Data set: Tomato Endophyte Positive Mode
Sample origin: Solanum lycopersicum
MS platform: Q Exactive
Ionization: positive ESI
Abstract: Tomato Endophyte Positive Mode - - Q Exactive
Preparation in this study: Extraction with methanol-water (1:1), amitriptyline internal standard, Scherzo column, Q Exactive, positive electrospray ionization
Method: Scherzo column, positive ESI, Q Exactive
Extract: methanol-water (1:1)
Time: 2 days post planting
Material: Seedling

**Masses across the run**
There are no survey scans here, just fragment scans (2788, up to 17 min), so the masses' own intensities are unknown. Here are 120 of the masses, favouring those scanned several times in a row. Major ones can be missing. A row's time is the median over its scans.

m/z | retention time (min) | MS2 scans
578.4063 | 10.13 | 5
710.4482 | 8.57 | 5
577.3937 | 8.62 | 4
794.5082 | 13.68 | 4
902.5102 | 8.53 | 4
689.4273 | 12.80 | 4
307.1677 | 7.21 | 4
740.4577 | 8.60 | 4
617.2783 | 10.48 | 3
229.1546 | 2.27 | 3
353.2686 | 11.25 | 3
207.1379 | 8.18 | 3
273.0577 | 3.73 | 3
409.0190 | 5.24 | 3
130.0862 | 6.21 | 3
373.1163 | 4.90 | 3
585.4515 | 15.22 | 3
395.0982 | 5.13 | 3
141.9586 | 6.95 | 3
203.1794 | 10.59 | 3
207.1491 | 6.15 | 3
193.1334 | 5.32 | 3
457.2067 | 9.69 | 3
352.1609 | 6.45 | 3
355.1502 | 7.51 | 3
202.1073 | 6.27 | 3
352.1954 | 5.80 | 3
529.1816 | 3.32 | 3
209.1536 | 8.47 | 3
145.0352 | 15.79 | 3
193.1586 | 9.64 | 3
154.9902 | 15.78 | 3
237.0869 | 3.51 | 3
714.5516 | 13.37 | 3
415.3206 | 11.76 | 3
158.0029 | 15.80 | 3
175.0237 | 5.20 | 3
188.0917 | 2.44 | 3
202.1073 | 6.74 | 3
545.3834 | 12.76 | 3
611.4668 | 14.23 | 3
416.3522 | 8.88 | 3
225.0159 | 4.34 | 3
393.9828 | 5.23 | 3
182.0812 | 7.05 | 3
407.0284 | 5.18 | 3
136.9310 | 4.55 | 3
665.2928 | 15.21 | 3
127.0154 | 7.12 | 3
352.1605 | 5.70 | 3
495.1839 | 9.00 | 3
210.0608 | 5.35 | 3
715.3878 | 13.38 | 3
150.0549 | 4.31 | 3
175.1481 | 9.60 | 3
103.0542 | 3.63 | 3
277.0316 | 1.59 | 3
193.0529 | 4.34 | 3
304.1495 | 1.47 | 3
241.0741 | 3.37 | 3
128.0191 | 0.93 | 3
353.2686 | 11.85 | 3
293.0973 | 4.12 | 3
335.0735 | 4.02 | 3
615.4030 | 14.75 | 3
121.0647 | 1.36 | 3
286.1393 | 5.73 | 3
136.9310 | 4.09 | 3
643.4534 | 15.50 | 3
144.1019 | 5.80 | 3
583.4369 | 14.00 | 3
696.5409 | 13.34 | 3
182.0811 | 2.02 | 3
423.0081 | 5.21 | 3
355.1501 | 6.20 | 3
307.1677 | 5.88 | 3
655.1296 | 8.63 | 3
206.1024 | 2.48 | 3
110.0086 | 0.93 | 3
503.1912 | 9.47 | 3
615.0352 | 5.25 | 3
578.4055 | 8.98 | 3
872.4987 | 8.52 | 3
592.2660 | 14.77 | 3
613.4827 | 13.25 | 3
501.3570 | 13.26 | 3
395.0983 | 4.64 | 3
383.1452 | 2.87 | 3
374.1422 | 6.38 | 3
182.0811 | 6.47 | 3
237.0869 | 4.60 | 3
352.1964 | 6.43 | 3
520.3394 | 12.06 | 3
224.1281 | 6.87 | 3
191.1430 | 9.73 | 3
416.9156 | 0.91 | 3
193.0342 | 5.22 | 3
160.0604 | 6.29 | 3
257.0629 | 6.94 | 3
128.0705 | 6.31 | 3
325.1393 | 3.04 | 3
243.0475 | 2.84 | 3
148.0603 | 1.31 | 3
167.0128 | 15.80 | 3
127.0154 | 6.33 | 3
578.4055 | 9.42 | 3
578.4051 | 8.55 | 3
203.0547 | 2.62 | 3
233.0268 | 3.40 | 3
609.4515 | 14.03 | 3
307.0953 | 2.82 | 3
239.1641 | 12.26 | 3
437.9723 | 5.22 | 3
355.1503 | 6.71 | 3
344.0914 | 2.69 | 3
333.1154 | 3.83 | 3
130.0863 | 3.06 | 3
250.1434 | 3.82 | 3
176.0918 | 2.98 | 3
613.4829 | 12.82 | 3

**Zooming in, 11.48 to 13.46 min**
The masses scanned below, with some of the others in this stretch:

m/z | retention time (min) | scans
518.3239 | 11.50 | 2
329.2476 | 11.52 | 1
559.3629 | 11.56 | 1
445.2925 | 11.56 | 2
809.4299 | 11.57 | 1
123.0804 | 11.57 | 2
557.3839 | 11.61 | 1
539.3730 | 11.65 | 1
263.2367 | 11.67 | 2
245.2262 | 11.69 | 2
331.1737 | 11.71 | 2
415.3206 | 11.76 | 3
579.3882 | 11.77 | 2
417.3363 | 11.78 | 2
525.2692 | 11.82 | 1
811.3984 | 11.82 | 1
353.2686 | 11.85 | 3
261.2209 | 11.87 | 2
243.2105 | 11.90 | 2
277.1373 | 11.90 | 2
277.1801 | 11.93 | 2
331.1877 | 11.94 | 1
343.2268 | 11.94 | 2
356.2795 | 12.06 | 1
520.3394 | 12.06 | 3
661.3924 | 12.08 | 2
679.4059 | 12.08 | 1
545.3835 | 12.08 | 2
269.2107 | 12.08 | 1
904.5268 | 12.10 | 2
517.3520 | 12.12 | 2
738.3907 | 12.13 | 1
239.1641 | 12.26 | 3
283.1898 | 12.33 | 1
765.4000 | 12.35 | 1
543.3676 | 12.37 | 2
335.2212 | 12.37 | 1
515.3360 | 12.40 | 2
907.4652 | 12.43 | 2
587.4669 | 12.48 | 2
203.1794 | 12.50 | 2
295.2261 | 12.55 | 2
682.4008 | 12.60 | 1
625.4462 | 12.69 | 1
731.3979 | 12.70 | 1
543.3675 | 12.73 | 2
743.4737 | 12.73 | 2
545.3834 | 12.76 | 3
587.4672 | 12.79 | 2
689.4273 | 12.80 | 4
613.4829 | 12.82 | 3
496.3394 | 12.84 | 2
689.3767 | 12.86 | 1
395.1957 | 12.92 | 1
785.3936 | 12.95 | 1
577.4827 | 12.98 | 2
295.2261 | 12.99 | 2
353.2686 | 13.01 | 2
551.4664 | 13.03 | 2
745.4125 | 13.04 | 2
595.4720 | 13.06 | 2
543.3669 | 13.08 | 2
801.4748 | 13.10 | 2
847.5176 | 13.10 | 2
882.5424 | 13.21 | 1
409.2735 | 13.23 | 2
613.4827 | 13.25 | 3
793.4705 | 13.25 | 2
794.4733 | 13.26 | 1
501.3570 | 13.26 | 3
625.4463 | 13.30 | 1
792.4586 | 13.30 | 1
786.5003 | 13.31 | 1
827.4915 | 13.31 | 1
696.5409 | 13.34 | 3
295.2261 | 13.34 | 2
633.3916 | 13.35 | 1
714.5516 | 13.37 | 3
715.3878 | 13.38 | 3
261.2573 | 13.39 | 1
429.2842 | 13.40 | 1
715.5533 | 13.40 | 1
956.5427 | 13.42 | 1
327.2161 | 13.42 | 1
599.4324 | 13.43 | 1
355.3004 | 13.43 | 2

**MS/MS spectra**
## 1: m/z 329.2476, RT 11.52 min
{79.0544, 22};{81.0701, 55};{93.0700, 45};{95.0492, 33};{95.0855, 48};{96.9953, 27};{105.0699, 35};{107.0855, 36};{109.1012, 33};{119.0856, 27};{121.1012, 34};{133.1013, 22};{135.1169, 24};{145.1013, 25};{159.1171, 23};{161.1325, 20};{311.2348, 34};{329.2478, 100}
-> Peaks explained: 107.0855 C8H11+, 95.0855 C7H11+, 93.0700 C7H9+, 81.0701 C6H9+. Ion formula C22H33O2+; adduct and structure open. (p = 0.99)

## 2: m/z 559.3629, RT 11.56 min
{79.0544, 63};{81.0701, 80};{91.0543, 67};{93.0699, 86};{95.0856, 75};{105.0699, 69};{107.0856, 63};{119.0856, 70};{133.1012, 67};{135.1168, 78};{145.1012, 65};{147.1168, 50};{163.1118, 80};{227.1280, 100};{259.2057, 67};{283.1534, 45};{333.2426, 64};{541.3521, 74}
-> Fragments: 227.1280 C12H19O4+, 93.0699 C7H9+. Ion formula C33H51O7+; adduct and structure open. (p = 0.96)

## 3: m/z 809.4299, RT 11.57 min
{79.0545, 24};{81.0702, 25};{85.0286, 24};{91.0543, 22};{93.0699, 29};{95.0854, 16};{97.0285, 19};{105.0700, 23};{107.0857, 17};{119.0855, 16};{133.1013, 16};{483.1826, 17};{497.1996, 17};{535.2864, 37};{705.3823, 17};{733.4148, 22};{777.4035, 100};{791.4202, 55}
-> Mass differences fit H2O to 791.4202, CH4O to 777.4035. Fragments with one fitting formula: 105.0700 C8H9+, 93.0699 C7H9+, 85.0286 C4H5O2+, 81.0702 C6H9+, 79.0545 C6H7+.

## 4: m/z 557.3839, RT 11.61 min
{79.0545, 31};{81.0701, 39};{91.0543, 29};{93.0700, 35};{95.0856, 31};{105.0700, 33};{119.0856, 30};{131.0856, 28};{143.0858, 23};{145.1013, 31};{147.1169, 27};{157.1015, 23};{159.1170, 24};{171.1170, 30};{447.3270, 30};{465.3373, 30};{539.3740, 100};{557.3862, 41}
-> Fragments: 539.3740 C34H51O5+, 81.0701 C6H9+. Ion formula C34H53O6+; adduct and structure open. (p = 1.00)

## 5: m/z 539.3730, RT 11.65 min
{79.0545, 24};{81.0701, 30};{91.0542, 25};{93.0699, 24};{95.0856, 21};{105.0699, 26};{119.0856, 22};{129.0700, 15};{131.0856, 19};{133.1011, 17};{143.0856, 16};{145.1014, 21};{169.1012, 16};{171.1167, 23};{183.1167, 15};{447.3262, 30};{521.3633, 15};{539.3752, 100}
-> Ion formula C34H51O5+; adduct and structure open. (p = 0.99)

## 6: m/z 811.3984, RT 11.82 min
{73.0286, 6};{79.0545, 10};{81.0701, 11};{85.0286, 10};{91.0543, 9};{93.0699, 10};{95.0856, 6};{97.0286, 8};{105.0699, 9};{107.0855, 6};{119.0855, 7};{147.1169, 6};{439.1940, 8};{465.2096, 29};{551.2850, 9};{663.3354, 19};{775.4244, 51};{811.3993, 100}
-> Mass differences fit HCl to 775.4244. Fragments with one fitting formula: 105.0699 C8H9+, 93.0699 C7H9+, 85.0286 C4H5O2+, 81.0701 C6H9+, 79.0545 C6H7+.

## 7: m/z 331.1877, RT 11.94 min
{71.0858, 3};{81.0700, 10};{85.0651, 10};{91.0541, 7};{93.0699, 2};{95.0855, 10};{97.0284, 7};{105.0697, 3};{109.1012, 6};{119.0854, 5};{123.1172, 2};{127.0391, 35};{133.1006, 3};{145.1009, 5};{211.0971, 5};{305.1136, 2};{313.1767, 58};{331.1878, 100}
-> Fragments: 313.1767 C18H26NaO3+, 127.0391 C6H7O3+, 85.0651 C5H9O+. Likely formula C18H28O4 ([M+Na]+, ion C18H28NaO4+). (p = 0.95)

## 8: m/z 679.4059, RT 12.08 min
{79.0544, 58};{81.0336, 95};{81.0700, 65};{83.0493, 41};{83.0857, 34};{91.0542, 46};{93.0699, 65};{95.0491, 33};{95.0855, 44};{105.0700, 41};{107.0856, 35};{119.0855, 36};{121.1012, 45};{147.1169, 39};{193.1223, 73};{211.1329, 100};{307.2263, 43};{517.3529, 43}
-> Mass differences fit C6H10O5 to 517.3529. Assigned product ions: 211.1329 C12H19O3+, 193.1223 C12H17O2+, 81.0336 C5H5O+. Ion formula probably C37H59O11+. (p = 0.76)

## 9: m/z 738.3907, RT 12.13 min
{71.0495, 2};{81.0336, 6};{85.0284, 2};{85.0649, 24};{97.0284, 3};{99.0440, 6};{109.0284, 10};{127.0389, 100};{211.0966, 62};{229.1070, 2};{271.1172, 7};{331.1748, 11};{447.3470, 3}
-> Fragments: 331.1748 C16H27O7+, 211.0966 C11H15O4+, 127.0389 C6H7O3+, 85.0649 C5H9O+. Ion formula probably C34H60NO16+. (p = 0.67) Class: Saccharolipids.

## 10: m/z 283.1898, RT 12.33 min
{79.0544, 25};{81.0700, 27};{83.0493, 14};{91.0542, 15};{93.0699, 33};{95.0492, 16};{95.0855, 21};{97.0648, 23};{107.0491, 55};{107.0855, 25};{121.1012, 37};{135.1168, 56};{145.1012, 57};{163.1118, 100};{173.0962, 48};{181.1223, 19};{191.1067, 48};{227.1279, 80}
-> Mass differences fit C4H8 to 227.1279. Likely formula C16H26O4 ([M+H]+, ion C16H27O4+). This scan alone may not settle the call. (p = 0.78)

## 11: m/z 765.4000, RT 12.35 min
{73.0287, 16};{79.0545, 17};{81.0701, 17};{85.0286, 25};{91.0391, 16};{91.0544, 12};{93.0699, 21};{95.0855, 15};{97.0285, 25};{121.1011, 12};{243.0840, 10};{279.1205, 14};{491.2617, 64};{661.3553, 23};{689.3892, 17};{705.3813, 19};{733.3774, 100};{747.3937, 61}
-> Mass differences fit C2H4O2 to 705.3813. Fragments with one fitting formula: 97.0285 C5H5O2+, 93.0699 C7H9+, 85.0286 C4H5O2+, 81.0701 C6H9+, 79.0545 C6H7+.

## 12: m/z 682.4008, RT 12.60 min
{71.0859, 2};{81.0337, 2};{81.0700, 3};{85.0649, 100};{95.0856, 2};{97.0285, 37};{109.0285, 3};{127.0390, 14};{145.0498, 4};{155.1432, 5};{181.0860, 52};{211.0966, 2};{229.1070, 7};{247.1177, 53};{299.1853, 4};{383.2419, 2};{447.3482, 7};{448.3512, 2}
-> Ranked ion formulas (unconfirmed): C32H60NO14+, score 0.73. Top candidate: [M+NH4]+ of C32H56O14. If C32H60NO14+: assigned product ions: 247.1177 C11H19O6+, 181.0860 C10H13O3+, 97.0285 C5H5O2+, 85.0649 C5H9O+.

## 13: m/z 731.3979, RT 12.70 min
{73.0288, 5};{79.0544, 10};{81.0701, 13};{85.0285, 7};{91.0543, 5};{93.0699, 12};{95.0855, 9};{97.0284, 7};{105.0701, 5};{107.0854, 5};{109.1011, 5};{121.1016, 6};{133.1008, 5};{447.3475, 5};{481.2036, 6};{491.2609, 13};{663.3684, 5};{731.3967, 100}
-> Fragments: 491.2609 C25H40NaO8+, 93.0699 C7H9+, 81.0701 C6H9+, 79.0544 C6H7+. Ion formula probably C38H60NaO12+. (p = 0.55).
Chance of each structure for C38H60O12 [M+Na]+: enfumafungin, CC(=O)OC1CC23C4=CCC5(C)C(C(=O)O)C(C)(C(C)C(C)C)CCC5(C)C4CCC2C(C)(COC3O)C1OC1OC(CO)C(O)C(O)C1O, p=32% | something else, p=68%

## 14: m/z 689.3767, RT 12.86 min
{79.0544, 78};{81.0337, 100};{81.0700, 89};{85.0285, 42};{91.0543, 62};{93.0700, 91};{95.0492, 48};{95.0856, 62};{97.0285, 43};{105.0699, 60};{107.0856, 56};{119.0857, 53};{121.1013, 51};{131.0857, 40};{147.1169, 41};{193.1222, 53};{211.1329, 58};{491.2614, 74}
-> Fragments with one fitting formula: 93.0700 C7H9+, 91.0543 C7H7+, 81.0700 C6H9+, 81.0337 C5H5O+, 79.0544 C6H7+.

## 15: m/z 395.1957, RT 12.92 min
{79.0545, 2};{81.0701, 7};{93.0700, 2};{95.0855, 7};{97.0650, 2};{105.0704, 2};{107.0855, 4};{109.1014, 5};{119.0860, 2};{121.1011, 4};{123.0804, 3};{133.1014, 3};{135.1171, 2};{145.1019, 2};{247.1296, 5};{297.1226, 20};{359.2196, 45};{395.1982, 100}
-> Mass differences fit HCl to 359.2196. Assigned product ions: 359.2196 C20H32NaO4+, 297.1226 C14H23ClNaO3+, 247.1296 C13H20NaO3+, 109.1014 C8H13+, 95.0855 C7H11+, 81.0701 C6H9+. Likely formula C20H33ClO4 ([M+Na]+, ion C20H33ClNaO4+). (p = 0.89)

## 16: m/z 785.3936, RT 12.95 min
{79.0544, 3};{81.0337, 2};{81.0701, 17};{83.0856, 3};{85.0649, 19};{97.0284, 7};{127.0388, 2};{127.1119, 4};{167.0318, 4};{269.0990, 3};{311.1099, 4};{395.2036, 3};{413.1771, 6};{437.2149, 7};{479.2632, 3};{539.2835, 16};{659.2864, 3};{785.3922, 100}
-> Fragments with one fitting formula: 127.1119 C8H15O+, 97.0284 C5H5O2+, 85.0649 C5H9O+, 81.0701 C6H9+, 79.0544 C6H7+.

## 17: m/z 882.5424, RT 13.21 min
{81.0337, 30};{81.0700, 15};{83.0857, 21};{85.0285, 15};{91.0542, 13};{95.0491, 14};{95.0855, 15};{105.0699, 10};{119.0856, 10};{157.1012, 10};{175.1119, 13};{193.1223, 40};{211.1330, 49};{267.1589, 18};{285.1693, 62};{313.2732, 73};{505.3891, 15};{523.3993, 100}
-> Likely formula C43H76O17 ([M+NH4]+, ion C43H80NO17+). (p = 0.81)

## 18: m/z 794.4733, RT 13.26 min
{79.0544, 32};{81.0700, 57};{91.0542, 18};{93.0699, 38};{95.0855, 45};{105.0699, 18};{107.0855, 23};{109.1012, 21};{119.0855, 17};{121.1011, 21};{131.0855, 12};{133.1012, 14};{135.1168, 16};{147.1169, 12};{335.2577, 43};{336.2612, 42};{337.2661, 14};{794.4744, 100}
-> Fragments with one fitting formula: 107.0855 C8H11+, 95.0855 C7H11+, 93.0699 C7H9+, 81.0700 C6H9+, 79.0544 C6H7+.

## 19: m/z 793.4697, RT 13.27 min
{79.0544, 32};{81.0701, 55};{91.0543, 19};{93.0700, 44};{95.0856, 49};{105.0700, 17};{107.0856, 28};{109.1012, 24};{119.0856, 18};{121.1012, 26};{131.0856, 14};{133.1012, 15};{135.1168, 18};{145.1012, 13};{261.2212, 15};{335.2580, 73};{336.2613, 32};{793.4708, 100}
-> Fragments with one fitting formula: 107.0856 C8H11+, 95.0856 C7H11+, 93.0700 C7H9+, 81.0701 C6H9+, 79.0544 C6H7+.

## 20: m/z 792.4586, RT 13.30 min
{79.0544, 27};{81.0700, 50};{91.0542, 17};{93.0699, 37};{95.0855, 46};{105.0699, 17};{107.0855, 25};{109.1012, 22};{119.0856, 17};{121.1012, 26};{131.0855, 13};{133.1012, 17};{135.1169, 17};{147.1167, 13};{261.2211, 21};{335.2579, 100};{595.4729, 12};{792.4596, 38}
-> Fragments with one fitting formula: 121.1012 C9H13+, 95.0855 C7H11+, 93.0699 C7H9+, 81.0700 C6H9+, 79.0544 C6H7+.

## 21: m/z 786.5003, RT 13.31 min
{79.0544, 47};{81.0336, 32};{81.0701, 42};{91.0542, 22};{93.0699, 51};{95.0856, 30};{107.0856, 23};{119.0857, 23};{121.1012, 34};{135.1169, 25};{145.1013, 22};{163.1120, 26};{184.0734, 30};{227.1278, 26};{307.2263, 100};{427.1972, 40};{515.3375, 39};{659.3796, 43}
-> Fragment formulas: 307.2263 C19H31O3+, 93.0699 C7H9+. Ion formula probably C41H72NO13+. (p = 0.52)

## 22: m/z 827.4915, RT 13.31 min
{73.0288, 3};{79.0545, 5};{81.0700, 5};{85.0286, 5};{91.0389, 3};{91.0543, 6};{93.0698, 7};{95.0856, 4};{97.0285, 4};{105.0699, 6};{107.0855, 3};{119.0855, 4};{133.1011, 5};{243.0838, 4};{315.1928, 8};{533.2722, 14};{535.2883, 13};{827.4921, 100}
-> Fragments with one fitting formula: 105.0699 C8H9+, 93.0698 C7H9+, 91.0543 C7H7+, 85.0286 C4H5O2+, 81.0700 C6H9+.

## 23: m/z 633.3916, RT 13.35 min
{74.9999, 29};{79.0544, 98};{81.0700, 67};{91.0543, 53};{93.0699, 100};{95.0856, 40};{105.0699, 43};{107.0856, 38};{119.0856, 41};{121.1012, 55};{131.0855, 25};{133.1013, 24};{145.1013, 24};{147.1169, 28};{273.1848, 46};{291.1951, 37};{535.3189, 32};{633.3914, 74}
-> Fragments with one fitting formula: 121.1012 C9H13+, 93.0699 C7H9+, 91.0543 C7H7+, 81.0700 C6H9+, 79.0544 C6H7+. Ranked ion formulas (unconfirmed): C36H58O7P+, score 0.54. Top candidate: [M+H]+ of C36H57O7P.

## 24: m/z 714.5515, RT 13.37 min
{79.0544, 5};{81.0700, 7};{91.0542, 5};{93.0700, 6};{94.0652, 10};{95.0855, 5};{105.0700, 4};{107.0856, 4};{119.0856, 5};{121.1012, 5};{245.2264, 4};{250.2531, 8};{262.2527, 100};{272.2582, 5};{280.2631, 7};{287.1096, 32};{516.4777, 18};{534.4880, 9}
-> Peaks explained: 516.4777 C34H62NO2+, 262.2527 C18H32N+. Tentatively the lipid HexCer 34:2;O3 (C40H75NO9, [M+H]+). (p = 0.61)

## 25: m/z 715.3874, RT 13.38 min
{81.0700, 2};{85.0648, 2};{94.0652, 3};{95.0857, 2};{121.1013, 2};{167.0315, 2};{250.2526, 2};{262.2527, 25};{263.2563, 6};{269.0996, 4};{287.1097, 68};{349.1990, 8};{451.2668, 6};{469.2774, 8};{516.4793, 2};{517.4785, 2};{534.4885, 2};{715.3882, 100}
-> Ion formula probably C34H60NaO14+. This scan alone may not settle the call. (p = 0.72)

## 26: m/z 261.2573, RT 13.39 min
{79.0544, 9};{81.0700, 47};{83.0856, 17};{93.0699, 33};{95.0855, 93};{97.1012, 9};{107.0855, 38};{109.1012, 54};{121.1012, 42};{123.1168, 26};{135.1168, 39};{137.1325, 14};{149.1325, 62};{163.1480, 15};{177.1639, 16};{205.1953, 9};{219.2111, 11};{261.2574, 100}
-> Mass differences fit C3H6 to 219.2111. Ion formula probably C19H33+. This spectrum alone may not be enough to confirm it. (p = 0.64)

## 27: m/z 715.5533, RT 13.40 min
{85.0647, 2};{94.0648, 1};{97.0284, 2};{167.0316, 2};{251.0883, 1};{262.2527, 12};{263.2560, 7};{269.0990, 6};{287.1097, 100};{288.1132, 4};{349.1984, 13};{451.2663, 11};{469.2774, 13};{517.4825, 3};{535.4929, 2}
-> Ion formula C40H76NO9+; adduct and structure open. The selected precursor is its M+1 isotope peak.

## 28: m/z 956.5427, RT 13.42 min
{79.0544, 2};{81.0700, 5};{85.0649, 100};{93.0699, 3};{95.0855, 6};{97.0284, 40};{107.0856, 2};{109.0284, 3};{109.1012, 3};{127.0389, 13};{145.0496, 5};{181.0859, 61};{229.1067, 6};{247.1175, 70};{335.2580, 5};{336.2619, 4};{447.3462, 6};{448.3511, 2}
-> Fragments with one fitting formula: 127.0389 C6H7O3+, 97.0284 C5H5O2+, 95.0855 C7H11+, 85.0649 C5H9O+.

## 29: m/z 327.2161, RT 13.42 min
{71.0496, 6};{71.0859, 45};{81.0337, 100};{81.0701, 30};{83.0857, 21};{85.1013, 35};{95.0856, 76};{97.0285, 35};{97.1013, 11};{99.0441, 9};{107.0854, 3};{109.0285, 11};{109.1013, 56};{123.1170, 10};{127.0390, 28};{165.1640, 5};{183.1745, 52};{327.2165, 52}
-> Assigned ions: 183.1745 C12H23O+, 109.1013 C8H13+, 95.0856 C7H11+, 81.0337 C5H5O+. Ion formula probably C18H31O5+. (p = 0.67)

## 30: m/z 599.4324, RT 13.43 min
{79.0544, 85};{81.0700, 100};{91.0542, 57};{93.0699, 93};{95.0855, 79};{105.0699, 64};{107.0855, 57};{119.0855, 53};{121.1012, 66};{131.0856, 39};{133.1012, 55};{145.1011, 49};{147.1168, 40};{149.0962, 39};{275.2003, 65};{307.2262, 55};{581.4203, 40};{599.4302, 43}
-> Ranked ion formulas (unconfirmed): C37H59O6+, score 0.64. If C37H59O6+: fragment formulas: 95.0855 C7H11+, 93.0699 C7H9+, 81.0700 C6H9+, 79.0544 C6H7+.

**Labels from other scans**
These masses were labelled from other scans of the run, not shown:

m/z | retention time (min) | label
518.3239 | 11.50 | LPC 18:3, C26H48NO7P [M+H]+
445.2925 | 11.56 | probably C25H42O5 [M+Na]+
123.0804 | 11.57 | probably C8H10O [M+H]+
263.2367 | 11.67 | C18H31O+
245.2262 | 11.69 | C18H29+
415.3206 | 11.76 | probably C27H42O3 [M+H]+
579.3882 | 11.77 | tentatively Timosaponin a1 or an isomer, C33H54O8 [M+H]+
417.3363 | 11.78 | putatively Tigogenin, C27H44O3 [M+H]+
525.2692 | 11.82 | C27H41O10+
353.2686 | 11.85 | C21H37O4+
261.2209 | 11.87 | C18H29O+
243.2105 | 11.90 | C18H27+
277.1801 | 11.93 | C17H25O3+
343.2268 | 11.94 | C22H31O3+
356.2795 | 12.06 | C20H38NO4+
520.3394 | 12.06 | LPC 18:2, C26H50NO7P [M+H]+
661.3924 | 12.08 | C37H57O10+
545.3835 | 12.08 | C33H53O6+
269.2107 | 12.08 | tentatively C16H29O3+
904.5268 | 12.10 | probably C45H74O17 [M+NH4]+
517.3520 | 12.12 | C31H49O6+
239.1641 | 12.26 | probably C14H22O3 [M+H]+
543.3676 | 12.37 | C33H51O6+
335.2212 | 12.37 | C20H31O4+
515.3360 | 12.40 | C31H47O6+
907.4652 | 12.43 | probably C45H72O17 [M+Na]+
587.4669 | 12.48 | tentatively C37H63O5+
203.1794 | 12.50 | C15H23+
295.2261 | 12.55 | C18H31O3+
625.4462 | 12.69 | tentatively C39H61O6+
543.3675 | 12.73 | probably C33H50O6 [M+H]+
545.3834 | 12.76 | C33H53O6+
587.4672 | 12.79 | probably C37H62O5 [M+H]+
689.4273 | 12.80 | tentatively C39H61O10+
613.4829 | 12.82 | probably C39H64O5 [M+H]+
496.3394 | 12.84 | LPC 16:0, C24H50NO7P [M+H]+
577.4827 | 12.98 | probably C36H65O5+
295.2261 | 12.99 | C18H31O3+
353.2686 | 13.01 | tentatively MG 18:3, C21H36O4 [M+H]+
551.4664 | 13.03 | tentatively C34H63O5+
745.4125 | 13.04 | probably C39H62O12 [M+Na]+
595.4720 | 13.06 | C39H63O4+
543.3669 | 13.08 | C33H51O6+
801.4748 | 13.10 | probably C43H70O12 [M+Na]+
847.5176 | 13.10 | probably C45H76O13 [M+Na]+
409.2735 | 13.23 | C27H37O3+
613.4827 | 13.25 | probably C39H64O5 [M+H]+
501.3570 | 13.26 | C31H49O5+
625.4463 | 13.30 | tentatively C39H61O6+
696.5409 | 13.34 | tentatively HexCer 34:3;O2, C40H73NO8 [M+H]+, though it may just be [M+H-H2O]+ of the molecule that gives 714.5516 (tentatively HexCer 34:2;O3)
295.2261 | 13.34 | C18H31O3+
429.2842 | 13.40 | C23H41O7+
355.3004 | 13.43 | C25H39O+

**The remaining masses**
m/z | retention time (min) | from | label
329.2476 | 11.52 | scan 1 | C22H33O2+
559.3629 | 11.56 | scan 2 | C33H51O7+
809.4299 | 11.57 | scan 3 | unknown
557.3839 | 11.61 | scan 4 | C34H53O6+
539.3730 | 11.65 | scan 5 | C34H51O5+
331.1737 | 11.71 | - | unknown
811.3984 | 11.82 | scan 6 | unknown
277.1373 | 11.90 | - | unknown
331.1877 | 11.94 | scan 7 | probably C18H28O4 [M+Na]+
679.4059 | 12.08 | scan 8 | tentatively C37H59O11+
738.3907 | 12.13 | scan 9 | tentatively C34H60NO16+
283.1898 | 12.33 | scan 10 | probably C16H26O4 [M+H]+
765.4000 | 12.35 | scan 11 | unknown
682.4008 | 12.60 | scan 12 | unknown
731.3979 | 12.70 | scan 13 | tentatively C38H60NaO12+
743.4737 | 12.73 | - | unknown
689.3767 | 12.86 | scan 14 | unknown
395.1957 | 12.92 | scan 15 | probably C20H33ClO4 [M+Na]+
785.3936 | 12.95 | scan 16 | unknown
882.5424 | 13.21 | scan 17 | probably C43H76O17 [M+NH4]+
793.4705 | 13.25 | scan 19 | unknown
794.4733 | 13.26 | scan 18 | unknown
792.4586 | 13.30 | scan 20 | unknown
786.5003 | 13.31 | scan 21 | tentatively C41H72NO13+
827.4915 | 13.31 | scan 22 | unknown
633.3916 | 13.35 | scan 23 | unknown
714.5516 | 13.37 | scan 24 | tentatively HexCer 34:2;O3, C40H75NO9 [M+H]+
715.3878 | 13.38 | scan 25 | tentatively C34H60NaO14+
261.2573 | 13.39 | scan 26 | tentatively C19H33+
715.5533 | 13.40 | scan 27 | perhaps an isotope peak of C40H76NO9+
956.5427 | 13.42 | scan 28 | unknown
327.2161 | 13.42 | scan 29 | tentatively C18H31O5+
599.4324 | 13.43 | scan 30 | unknown